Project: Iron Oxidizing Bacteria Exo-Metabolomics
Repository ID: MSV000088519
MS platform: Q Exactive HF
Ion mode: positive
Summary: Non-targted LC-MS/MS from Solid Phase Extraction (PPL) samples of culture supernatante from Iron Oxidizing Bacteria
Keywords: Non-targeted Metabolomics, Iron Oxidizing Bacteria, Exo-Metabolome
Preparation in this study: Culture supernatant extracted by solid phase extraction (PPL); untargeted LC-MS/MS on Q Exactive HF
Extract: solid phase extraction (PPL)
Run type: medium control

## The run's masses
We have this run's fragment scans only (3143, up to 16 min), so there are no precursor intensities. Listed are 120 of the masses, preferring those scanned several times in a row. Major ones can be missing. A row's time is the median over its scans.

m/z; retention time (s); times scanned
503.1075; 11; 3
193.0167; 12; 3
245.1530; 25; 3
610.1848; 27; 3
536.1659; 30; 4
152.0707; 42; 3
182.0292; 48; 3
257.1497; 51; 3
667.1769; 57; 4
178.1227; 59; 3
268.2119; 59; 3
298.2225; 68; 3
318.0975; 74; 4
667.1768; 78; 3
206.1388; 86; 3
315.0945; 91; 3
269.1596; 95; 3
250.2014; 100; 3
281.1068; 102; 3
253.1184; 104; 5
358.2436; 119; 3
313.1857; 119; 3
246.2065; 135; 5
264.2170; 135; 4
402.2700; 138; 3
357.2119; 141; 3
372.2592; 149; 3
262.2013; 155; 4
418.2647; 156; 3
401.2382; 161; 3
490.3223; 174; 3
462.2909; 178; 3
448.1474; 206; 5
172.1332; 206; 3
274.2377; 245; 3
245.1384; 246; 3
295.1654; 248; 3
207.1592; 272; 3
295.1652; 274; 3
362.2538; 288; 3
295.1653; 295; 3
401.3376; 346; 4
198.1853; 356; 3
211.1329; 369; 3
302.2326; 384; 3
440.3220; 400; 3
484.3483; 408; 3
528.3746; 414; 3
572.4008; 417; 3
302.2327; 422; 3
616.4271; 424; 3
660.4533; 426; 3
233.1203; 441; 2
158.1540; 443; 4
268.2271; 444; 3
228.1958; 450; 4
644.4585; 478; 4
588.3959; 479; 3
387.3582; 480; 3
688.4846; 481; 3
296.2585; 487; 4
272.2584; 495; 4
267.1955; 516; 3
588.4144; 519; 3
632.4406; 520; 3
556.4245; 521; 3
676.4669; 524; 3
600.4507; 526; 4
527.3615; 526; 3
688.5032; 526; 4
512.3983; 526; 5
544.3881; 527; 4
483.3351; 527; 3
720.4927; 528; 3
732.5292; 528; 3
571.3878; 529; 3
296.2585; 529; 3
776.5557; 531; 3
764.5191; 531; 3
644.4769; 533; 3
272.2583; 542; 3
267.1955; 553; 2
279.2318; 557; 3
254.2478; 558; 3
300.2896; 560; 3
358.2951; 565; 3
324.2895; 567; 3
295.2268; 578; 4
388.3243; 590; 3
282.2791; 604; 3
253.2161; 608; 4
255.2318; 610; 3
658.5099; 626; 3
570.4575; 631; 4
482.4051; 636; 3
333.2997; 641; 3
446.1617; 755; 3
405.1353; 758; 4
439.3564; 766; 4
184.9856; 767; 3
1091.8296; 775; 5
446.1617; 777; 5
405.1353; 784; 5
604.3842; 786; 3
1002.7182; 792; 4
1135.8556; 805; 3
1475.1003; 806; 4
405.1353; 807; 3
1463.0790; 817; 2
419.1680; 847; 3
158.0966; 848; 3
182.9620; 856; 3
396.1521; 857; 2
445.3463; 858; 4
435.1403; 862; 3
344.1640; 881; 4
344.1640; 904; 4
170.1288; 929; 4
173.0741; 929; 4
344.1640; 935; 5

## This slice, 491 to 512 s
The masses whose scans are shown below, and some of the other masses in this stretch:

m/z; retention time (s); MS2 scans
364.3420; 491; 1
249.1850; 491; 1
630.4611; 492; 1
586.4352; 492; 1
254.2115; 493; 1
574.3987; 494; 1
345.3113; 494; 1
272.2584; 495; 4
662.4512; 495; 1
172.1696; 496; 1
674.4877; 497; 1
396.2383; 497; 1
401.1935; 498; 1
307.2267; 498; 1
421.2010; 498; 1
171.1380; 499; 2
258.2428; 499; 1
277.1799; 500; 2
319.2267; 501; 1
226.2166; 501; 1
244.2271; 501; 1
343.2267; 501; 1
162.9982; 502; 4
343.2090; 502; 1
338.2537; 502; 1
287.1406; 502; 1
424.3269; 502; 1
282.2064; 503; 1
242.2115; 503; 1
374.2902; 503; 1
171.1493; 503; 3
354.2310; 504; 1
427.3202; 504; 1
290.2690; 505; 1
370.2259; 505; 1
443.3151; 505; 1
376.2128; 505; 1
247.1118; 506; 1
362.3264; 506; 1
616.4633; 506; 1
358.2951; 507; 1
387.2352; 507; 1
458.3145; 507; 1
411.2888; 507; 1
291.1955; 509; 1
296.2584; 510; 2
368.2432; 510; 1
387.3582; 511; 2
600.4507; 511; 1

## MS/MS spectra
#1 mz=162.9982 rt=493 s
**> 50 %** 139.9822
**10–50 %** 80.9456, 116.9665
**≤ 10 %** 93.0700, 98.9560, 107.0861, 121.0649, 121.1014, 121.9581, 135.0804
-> Likely inorganic or metal-containing ion.

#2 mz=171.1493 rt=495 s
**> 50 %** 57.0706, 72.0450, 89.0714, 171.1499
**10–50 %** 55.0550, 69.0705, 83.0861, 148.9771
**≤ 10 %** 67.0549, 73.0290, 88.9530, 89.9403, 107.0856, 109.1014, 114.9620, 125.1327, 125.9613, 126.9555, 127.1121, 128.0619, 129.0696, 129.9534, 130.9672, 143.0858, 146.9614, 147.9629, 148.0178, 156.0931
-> Ion C9H19N2O+, likely [M+H]+ of C9H18N2O; structure open.
Fragment ions: 55.0550: C4H7+ (loss of C5H12N2O); 57.0706: C4H9+ (loss of C5H10N2O); 67.0549: C5H7+ (loss of C4H12N2O); 69.0705: C5H9+ (loss of C4H10N2O); 72.0450: C3H6NO+ (loss of C6H13N); 83.0861: C6H11+ (loss of C3H8N2O); 89.0714: C3H9N2O+ (loss of C6H10); 109.1014: C8H13+ (loss of CH6N2O); 127.1121: C8H15O+ (loss of CH4N2); 171.1499: C9H19N2O+ (precursor)
Candidates for C9H18N2O [M+H]+, with the chance of each: 3-Cyclohexyl-1,1-dimethylurea, CN(C)C(=O)NC1CCCCC1: 35%; something else: 65%

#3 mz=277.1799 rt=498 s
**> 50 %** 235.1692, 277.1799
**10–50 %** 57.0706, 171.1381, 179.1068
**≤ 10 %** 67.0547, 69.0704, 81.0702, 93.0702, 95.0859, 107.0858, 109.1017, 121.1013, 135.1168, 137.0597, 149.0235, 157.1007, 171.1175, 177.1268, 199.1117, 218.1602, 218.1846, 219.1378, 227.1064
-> [M+H]+ of C17H24O3; a weak lead is (2,6-ditert-butyl-4-formylphenyl) acetate, CC(=O)Oc1c(C(C)(C)C)cc(C=O)cc1C(C)(C)C or something close to it.
Fragment ions: 57.0706: C4H9+; 171.1381: C10H19O2+ (loss of C7H6O); 179.1068: C11H15O2+ (loss of C6H10O); 235.1692: C15H23O2+ (loss of C2H2O); 277.1799: C17H25O3+ (precursor)
Candidates for C17H24O3 [M+H]+, with the chance of each: (2,6-ditert-butyl-4-formylphenyl) acetate, CC(=O)Oc1c(C(C)(C)C)cc(C=O)cc1C(C)(C)C: 23%; (2,4-ditert-butyl-6-formylphenyl) acetate, CC(=O)Oc1c(C=O)cc(C(C)(C)C)cc1C(C)(C)C: 5%; (3,6-ditert-butyl-2-formylphenyl) acetate, CC(=O)Oc1c(C(C)(C)C)ccc(C(C)(C)C)c1C=O: 3%; CC(=O)OC=C1C=C(C(C)(C)C)C(=O)C(C(C)(C)C)=C1: 3%; something else: 66%

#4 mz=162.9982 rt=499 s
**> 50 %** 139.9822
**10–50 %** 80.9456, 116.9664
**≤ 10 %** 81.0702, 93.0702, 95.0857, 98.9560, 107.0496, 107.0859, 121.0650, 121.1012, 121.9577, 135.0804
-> Likely inorganic or metal-containing ion.

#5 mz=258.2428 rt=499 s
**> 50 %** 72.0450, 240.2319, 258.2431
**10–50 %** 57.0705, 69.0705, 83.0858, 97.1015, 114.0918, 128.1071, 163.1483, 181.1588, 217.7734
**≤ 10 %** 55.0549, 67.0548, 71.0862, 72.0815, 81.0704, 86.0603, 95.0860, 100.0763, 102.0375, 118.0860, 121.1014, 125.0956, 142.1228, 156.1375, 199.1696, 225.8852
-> Ion C15H32NO2+, likely [M+H]+ of C15H31NO2; structure open.
Fragment ions: 55.0549: C4H7+; 57.0705: C4H9+; 67.0548: C5H7+; 69.0705: C5H9+ (loss of C10H23NO2); 71.0862: C5H11+ (loss of C10H21NO2); 72.0450: C3H6NO+ (loss of C12H26O); 72.0815: C4H10N+ (loss of C11H22O2); 81.0704: C6H9+; 83.0858: C6H11+ (loss of C9H21NO2); 86.0603: C4H8NO+ (loss of C11H24O); 95.0860: C7H11+; 97.1015: C7H13+ (loss of C8H19NO2); 100.0763: C5H10NO+ (loss of C10H22O); 114.0918: C6H12NO+ (loss of C9H20O); 118.0860: C5H12NO2+ (loss of C10H20); 121.1014: C9H13+; 125.0956: C8H13O+; 128.1071: C7H14NO+ (loss of C8H18O); 142.1228: C8H16NO+ (loss of C7H16O); 163.1483: C12H19+; 181.1588: C12H21O+; 199.1696: C12H23O2+ (loss of C3H9N); 258.2431: C15H32NO2+ (precursor)

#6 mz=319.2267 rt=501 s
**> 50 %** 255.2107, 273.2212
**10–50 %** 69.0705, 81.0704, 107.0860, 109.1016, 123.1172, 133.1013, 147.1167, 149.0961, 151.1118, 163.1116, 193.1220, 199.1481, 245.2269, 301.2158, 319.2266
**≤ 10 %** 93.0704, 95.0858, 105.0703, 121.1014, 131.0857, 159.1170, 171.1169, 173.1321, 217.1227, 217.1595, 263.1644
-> Ion C20H31O3+, likely [M+H]+ of C20H30O3; structure open. Likely class: Prenol lipids.
Fragment ions: 69.0705: C5H9+; 81.0704: C6H9+; 93.0704: C7H9+; 95.0858: C7H11+; 105.0703: C8H9+; 107.0860: C8H11+; 109.1016: C8H13+; 121.1014: C9H13+ (loss of C11H18O3); 123.1172: C9H15+ (loss of C11H16O3); 131.0857: C10H11+ (loss of C10H20O3); 133.1013: C10H13+ (loss of C10H18O3); 147.1167: C11H15+ (loss of C9H16O3); 149.0961: C10H13O+ (loss of C10H18O2); 151.1118: C10H15O+ (loss of C10H16O2); 159.1170: C12H15+ (loss of C8H16O3); 163.1116: C11H15O+ (loss of C9H16O2); 171.1169: C13H15+ (loss of C7H16O3); 193.1220: C12H17O2+ (loss of C8H14O); 199.1481: C15H19+ (loss of C5H12O3); 217.1227: C14H17O2+ (loss of C6H14O); 217.1595: C15H21O+ (loss of C5H10O2); 245.2269: C18H29+ (loss of C2H2O3); 255.2107: C19H27+ (loss of CH2O2 + H2O); 263.1644: C16H23O3+ (loss of C4H8); 319.2266: C20H31O3+ (precursor)
Candidates, with the chance of each: Isosteviol, CC12CCC3C(CCC4C(C)(C(=O)O)CCCC34C)(CC1=O)C2 as [M+H]+: 12%; Steviol, C=C1CC23CCC4C(C)(C(=O)O)CCCC4(C)C2CCC1(O)C3 as [M+H]+: 9%; C=C1CCC2C(C)(C(=O)O)CCCC2(C)C1CCC(=CCO)CO as [M+H-H2O]+: 7%; CC(C)C1=CC2(O)CCC3C(C)(C)CCCC34C(=O)OC24CC1 as [M+H]+: 5%; something else: 67%

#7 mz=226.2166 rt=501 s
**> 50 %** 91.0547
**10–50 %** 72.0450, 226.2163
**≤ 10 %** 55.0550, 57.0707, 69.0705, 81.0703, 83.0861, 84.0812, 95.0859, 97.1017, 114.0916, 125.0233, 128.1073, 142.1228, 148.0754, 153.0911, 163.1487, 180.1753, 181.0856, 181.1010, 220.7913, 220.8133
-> Composition C14H28NO+; not identified further. Another ion of the same compound would help confirm this.
Fragment ions: 72.0450: C3H6NO+ (loss of C11H22); 91.0547: C7H7+; 226.2163: C14H28NO+ (precursor)

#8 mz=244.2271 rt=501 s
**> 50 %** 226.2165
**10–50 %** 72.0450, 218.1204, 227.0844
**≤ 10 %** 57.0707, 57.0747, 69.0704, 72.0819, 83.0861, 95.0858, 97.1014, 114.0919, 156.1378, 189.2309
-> Ion C14H30NO2+, likely [M+H]+ of C14H29NO2; structure open.
Fragment ions: 57.0707: C4H9+ (loss of C10H21NO2); 69.0704: C5H9+ (loss of C9H21NO2); 72.0450: C3H6NO+ (loss of C11H24O); 72.0819: C4H10N+ (loss of C10H20O2); 83.0861: C6H11+ (loss of C8H19NO2); 95.0858: C7H11+; 114.0919: C6H12NO+ (loss of C8H18O); 156.1378: C9H18NO+ (loss of C5H12O); 226.2165: C14H28NO+ (loss of H2O)

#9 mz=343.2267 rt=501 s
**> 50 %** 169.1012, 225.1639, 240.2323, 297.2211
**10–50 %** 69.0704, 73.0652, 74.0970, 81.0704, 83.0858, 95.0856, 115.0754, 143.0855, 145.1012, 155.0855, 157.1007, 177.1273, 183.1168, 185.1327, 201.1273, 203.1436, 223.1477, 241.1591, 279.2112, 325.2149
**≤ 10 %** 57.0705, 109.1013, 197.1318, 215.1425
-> Composition C22H31O3+; not identified further.
Fragment ions: 57.0705: C4H9+; 69.0704: C5H9+; 73.0652: C4H9O+; 81.0704: C6H9+; 83.0858: C6H11+; 95.0856: C7H11+; 109.1013: C8H13+; 115.0754: C6H11O2+; 143.0855: C11H11+; 145.1012: C11H13+ (loss of C11H18O3); 155.0855: C12H11+ (loss of C10H20O3); 169.1012: C13H13+ (loss of C9H18O3); 177.1273: C12H17O+ (loss of C10H14O2); 183.1168: C14H15+ (loss of C8H16O3); 185.1327: C14H17+ (loss of C8H14O3); 201.1273: C14H17O+ (loss of C8H14O2); 203.1436: C14H19O+ (loss of C8H12O2); 225.1639: C17H21+ (loss of C5H10O3); 241.1591: C17H21O+ (loss of C5H10O2); 279.2112: C21H27+ (loss of CH2O2 + H2O)

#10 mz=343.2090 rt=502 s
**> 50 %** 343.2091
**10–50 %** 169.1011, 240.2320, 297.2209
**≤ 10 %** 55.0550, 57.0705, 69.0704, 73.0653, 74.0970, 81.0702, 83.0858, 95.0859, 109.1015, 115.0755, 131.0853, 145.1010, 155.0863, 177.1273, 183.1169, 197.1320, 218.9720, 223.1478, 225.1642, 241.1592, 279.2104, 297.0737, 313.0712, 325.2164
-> Composition C16H32NaO6+; not identified further. Another ion of the same compound would help confirm this.

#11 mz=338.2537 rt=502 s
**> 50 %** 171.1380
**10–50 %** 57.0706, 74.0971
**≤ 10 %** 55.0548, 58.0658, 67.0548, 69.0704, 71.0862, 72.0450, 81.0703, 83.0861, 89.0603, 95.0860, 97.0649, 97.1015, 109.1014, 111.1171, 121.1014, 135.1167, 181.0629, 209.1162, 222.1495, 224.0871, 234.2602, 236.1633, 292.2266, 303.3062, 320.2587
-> Ion C16H36NO6+, likely [M+NH4]+ of C16H32O6; structure open. Likely class: Fatty Acyls.
Fragment ions: 57.0706: C4H9+; 83.0861: C6H11+; 171.1380: C10H19O2+
Candidates for C16H32O6 [M+NH4]+, with the chance of each: CCCCC(CC)C(=O)OCCOCCOCCOCCO: 7%; 2-[2-[2-(2-hydroxyethoxy)ethoxy]ethoxy]ethyl octanoate, CCCCCCCC(=O)OCCOCCOCCOCCO: 3%; CCCC(CCC)C(=O)OCCOCCOCCOCCO (in silico): 3%; something else: 87%

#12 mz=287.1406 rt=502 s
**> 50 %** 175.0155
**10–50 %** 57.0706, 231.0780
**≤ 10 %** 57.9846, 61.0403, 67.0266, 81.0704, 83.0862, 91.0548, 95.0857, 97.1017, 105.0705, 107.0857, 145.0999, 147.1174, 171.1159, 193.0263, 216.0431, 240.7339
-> Ion C14H24O4P+, likely [M+H]+ of C14H23O4P; structure open.
Fragment ions: 57.0706: C4H9+; 175.0155: C6H8O4P+ (loss of C8H16); 231.0780: C10H16O4P+ (loss of C4H8)

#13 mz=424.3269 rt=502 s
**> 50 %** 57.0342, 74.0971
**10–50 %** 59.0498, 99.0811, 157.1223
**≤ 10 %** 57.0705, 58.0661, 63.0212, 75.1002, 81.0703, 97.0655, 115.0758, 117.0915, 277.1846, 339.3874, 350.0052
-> Tentative composition C21H46NO7+.
Fragment ions: 57.0342: C3H5O+; 57.0705: C4H9+; 59.0498: C3H7O+; 99.0811: C6H11O+; 115.0758: C6H11O2+; 117.0915: C6H13O2+; 157.1223: C9H17O2+

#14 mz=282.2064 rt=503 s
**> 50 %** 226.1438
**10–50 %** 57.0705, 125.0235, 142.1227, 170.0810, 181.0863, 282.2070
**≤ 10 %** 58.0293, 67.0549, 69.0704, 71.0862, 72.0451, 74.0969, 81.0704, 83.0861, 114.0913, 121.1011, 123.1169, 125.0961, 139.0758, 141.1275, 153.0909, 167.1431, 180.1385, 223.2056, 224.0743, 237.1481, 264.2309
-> Ion C16H28NO3+, likely [M+H]+ of C16H27NO3; structure open.
Fragment ions: 57.0705: C4H9+; 71.0862: C5H11+; 81.0704: C6H9+; 125.0235: C6H5O3+ (loss of C10H23N); 141.1275: C9H17O+ (loss of C7H11NO2); 142.1227: C8H16NO+ (loss of C8H12O2); 153.0909: C9H13O2+ (loss of C7H15NO); 170.0810: C8H12NO3+ (loss of C8H16); 181.0863: C10H13O3+ (loss of C6H15N); 226.1438: C12H20NO3+ (loss of C4H8); 282.2070: C16H28NO3+ (precursor)

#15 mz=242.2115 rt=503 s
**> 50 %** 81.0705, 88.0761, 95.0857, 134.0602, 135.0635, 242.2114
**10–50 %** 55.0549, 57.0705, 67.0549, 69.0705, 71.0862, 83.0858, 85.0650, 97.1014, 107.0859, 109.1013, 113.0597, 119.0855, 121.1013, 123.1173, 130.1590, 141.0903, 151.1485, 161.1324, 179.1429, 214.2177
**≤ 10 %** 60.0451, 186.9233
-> Composition C14H28NO2+; not identified further.
Fragment ions: 55.0549: C4H7+ (loss of C10H21NO2); 57.0705: C4H9+ (loss of C10H19NO2); 67.0549: C5H7+ (loss of C9H21NO2); 69.0705: C5H9+ (loss of C9H19NO2); 71.0862: C5H11+ (loss of C9H17NO2); 81.0705: C6H9+ (loss of C8H19NO2); 83.0858: C6H11+ (loss of C8H17NO2); 85.0650: C5H9O+ (loss of C9H19NO); 95.0857: C7H11+ (loss of C7H17NO2); 97.1014: C7H13+ (loss of C7H15NO2); 107.0859: C8H11+; 109.1013: C8H13+ (loss of C6H15NO2); 113.0597: C6H9O2+ (loss of C8H19N); 119.0855: C9H11+; 121.1013: C9H13+; 123.1173: C9H15+ (loss of C5H13NO2); 151.1485: C11H19+ (loss of C3H9NO2); 161.1324: C12H17+; 179.1429: C12H19O+; 214.2177: C13H28NO+ (loss of CO); 242.2114: C14H28NO2+ (precursor)

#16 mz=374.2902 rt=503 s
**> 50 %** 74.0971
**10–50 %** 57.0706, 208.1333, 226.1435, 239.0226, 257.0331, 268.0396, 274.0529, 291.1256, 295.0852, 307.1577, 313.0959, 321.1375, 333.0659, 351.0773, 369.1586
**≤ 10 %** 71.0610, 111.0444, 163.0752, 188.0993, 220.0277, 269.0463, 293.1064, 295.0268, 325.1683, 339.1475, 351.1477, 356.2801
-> Tentative composition C20H40NO5+. Much of the strong signal is not assigned to this ion.

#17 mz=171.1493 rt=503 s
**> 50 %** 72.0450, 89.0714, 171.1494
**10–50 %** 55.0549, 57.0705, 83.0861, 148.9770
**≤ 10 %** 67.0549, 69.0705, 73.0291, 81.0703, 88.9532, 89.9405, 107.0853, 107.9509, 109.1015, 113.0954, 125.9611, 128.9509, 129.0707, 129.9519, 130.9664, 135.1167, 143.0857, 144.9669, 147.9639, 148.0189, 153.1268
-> Ion C9H19N2O+, likely [M+H]+ of C9H18N2O; structure open.
Fragment ions: 55.0549: C4H7+ (loss of C5H12N2O); 57.0705: C4H9+ (loss of C5H10N2O); 69.0705: C5H9+ (loss of C4H10N2O); 72.0450: C3H6NO+ (loss of C6H13N); 83.0861: C6H11+ (loss of C3H8N2O); 89.0714: C3H9N2O+ (loss of C6H10); 171.1494: C9H19N2O+ (precursor)
Candidates for C9H18N2O [M+H]+, with the chance of each: 3-Cyclohexyl-1,1-dimethylurea, CN(C)C(=O)NC1CCCCC1: 49%; something else: 51%

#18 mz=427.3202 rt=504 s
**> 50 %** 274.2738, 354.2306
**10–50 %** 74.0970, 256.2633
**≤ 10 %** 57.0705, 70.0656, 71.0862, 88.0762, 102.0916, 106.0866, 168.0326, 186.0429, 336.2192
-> By mass alone: 106.0866 C4H12NO2+, 74.0970 C4H12N+.

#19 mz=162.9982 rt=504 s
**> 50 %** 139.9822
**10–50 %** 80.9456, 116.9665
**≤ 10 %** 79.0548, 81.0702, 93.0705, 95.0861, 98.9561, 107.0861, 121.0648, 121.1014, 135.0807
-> Likely inorganic or metal-containing ion.

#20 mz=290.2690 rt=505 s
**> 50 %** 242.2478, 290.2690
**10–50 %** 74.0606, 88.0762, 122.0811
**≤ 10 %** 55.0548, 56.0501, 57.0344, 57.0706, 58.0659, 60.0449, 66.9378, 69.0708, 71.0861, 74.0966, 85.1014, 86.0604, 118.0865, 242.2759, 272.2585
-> [M+H]+ of C16H35NO3; a weak lead is N,N-bis(2-hydroxyethyl)dodecan-1-amine oxide, CCCCCCCCCCCC[N+]([O-])(CCO)CCO or something close to it. Likely class: Organonitrogen compounds.
Fragment ions: 56.0501: C3H6N+; 57.0706: C4H9+; 58.0659: C3H8N+; 60.0449: C2H6NO+; 71.0861: C5H11+; 74.0606: C3H8NO+; 88.0762: C4H10NO+; 118.0865: C5H12NO2+ (loss of C11H24O); 122.0811: C4H12NO3+ (loss of C12H24); 242.2478: C15H32NO+ (loss of CH4O2); 272.2585: C16H34NO2+ (loss of H2O); 290.2690: C16H36NO3+ (precursor)
Candidates for C16H35NO3 [M+H]+, with the chance of each: N,N-bis(2-hydroxyethyl)dodecan-1-amine oxide, CCCCCCCCCCCC[N+]([O-])(CCO)CCO: 31%; something else: 69%

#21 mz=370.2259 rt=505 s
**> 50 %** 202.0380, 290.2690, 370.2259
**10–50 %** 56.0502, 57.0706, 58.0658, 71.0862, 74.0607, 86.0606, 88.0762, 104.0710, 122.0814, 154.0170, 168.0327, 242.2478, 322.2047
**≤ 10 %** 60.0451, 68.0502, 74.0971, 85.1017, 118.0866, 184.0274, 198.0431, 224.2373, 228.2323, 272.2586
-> Ion C16H36NO6S+, likely [M+H]+ of C16H35NO6S; structure open. Likely class: Organic sulfuric acids and derivatives.
Fragment ions: 56.0502: C3H6N+; 57.0706: C4H9+; 58.0658: C3H8N+; 60.0451: C2H6NO+; 71.0862: C5H11+; 74.0607: C3H8NO+; 74.0971: C4H12N+; 85.1017: C6H13+; 86.0606: C4H8NO+; 88.0762: C4H10NO+; 104.0710: C4H10NO2+; 118.0866: C5H12NO2+; 122.0814: C4H12NO3+; 154.0170: C3H8NO4S+; 168.0327: C4H10NO4S+; 184.0274: C4H10NO5S+ (loss of C12H26O); 198.0431: C5H12NO5S+ (loss of C11H24O); 202.0380: C4H12NO6S+ (loss of C12H24); 242.2478: C15H32NO+ (loss of CH4O5S); 272.2586: C16H34NO2+ (loss of H2O4S); 290.2690: C16H36NO3+ (loss of SO3); 370.2259: C16H36NO6S+ (precursor)
Candidates for C16H35NO6S [M+H]+, with the chance of each: CCCCCCCCCCCC[N+]([O-])(CCO)CCOS(=O)(=O)O (in silico): 22%; something else: 78%

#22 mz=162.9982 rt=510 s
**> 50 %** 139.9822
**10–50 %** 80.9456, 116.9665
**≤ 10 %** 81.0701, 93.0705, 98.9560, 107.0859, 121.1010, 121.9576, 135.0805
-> Likely inorganic or metal-containing ion.

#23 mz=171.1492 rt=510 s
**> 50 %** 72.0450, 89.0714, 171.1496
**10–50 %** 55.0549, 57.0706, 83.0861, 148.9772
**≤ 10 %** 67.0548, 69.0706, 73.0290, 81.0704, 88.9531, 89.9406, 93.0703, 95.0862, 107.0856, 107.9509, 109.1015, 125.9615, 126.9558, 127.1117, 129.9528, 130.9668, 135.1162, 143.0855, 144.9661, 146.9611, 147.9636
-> Ion C9H19N2O+, likely [M+H]+ of C9H18N2O; structure open.
Fragment ions: 55.0549: C4H7+ (loss of C5H12N2O); 57.0706: C4H9+ (loss of C5H10N2O); 67.0548: C5H7+ (loss of C4H12N2O); 69.0706: C5H9+ (loss of C4H10N2O); 72.0450: C3H6NO+ (loss of C6H13N); 83.0861: C6H11+ (loss of C3H8N2O); 89.0714: C3H9N2O+ (loss of C6H10); 109.1015: C8H13+ (loss of CH6N2O); 171.1496: C9H19N2O+ (precursor)
Candidates for C9H18N2O [M+H]+, with the chance of each: 3-Cyclohexyl-1,1-dimethylurea, CN(C)C(=O)NC1CCCCC1: 48%; something else: 52%

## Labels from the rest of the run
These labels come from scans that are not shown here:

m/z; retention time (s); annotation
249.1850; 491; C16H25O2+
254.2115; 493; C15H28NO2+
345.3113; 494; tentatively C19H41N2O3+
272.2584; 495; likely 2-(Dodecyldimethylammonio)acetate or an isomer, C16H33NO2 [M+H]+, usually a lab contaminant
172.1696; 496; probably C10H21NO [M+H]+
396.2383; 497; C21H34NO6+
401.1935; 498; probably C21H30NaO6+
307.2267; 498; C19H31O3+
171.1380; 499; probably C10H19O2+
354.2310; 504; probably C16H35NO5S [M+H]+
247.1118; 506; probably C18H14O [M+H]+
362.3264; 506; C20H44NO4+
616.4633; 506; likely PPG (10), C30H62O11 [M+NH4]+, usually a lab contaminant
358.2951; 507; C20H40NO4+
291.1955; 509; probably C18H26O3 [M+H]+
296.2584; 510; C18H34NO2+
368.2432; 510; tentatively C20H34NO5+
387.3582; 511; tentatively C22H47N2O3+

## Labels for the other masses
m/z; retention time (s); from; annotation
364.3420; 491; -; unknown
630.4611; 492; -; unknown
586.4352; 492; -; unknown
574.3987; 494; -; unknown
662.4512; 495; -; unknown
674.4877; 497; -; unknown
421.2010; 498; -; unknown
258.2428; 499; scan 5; probably C15H31NO2 [M+H]+
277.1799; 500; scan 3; tentatively (2,6-ditert-butyl-4-formylphenyl) acetate or an isomer, C17H24O3 [M+H]+, usually a lab contaminant
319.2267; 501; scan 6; probably C20H30O3 [M+H]+
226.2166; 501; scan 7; probably C14H28NO+
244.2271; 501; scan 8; probably C14H29NO2 [M+H]+
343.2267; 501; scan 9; C22H31O3+
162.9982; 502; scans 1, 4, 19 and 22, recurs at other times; probably an inorganic or metal-containing ion (perhaps background, or a peak's tail)
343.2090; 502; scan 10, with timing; probably [M+Na]+ of the molecule that gives 338.2537 (C16H32O6)
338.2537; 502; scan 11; probably C16H32O6 [M+NH4]+
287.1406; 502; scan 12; probably C14H23O4P [M+H]+
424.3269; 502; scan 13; tentatively C21H46NO7+
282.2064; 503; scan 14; probably C16H27NO3 [M+H]+
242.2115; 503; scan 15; C14H28NO2+
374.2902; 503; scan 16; tentatively C20H40NO5+ (the spectrum may be mixed)
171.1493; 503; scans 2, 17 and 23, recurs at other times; probably C9H18N2O [M+H]+ (perhaps background, or a peak's tail)
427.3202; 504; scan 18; unknown
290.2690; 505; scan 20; tentatively N,N-bis(2-hydroxyethyl)dodecan-1-amine oxide or an isomer, C16H35NO3 [M+H]+, usually a lab contaminant
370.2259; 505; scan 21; probably C16H35NO6S [M+H]+
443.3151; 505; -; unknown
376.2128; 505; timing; probably [M+Na]+ of the molecule that gives 354.2310 (C16H35NO5S)
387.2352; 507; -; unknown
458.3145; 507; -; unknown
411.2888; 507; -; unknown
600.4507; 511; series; probably an ethoxylated polymer, one of a series with steps of C2H4O

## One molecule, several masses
- At 502 s, 2 masses probably come from one molecule, C16H32O6: 338.2537 [M+NH4]+ and 343.2090 [M+Na]+.
- At 504 s, 2 masses probably come from one molecule, C16H35NO5S: 354.2310 [M+H]+ and 376.2128 [M+Na]+.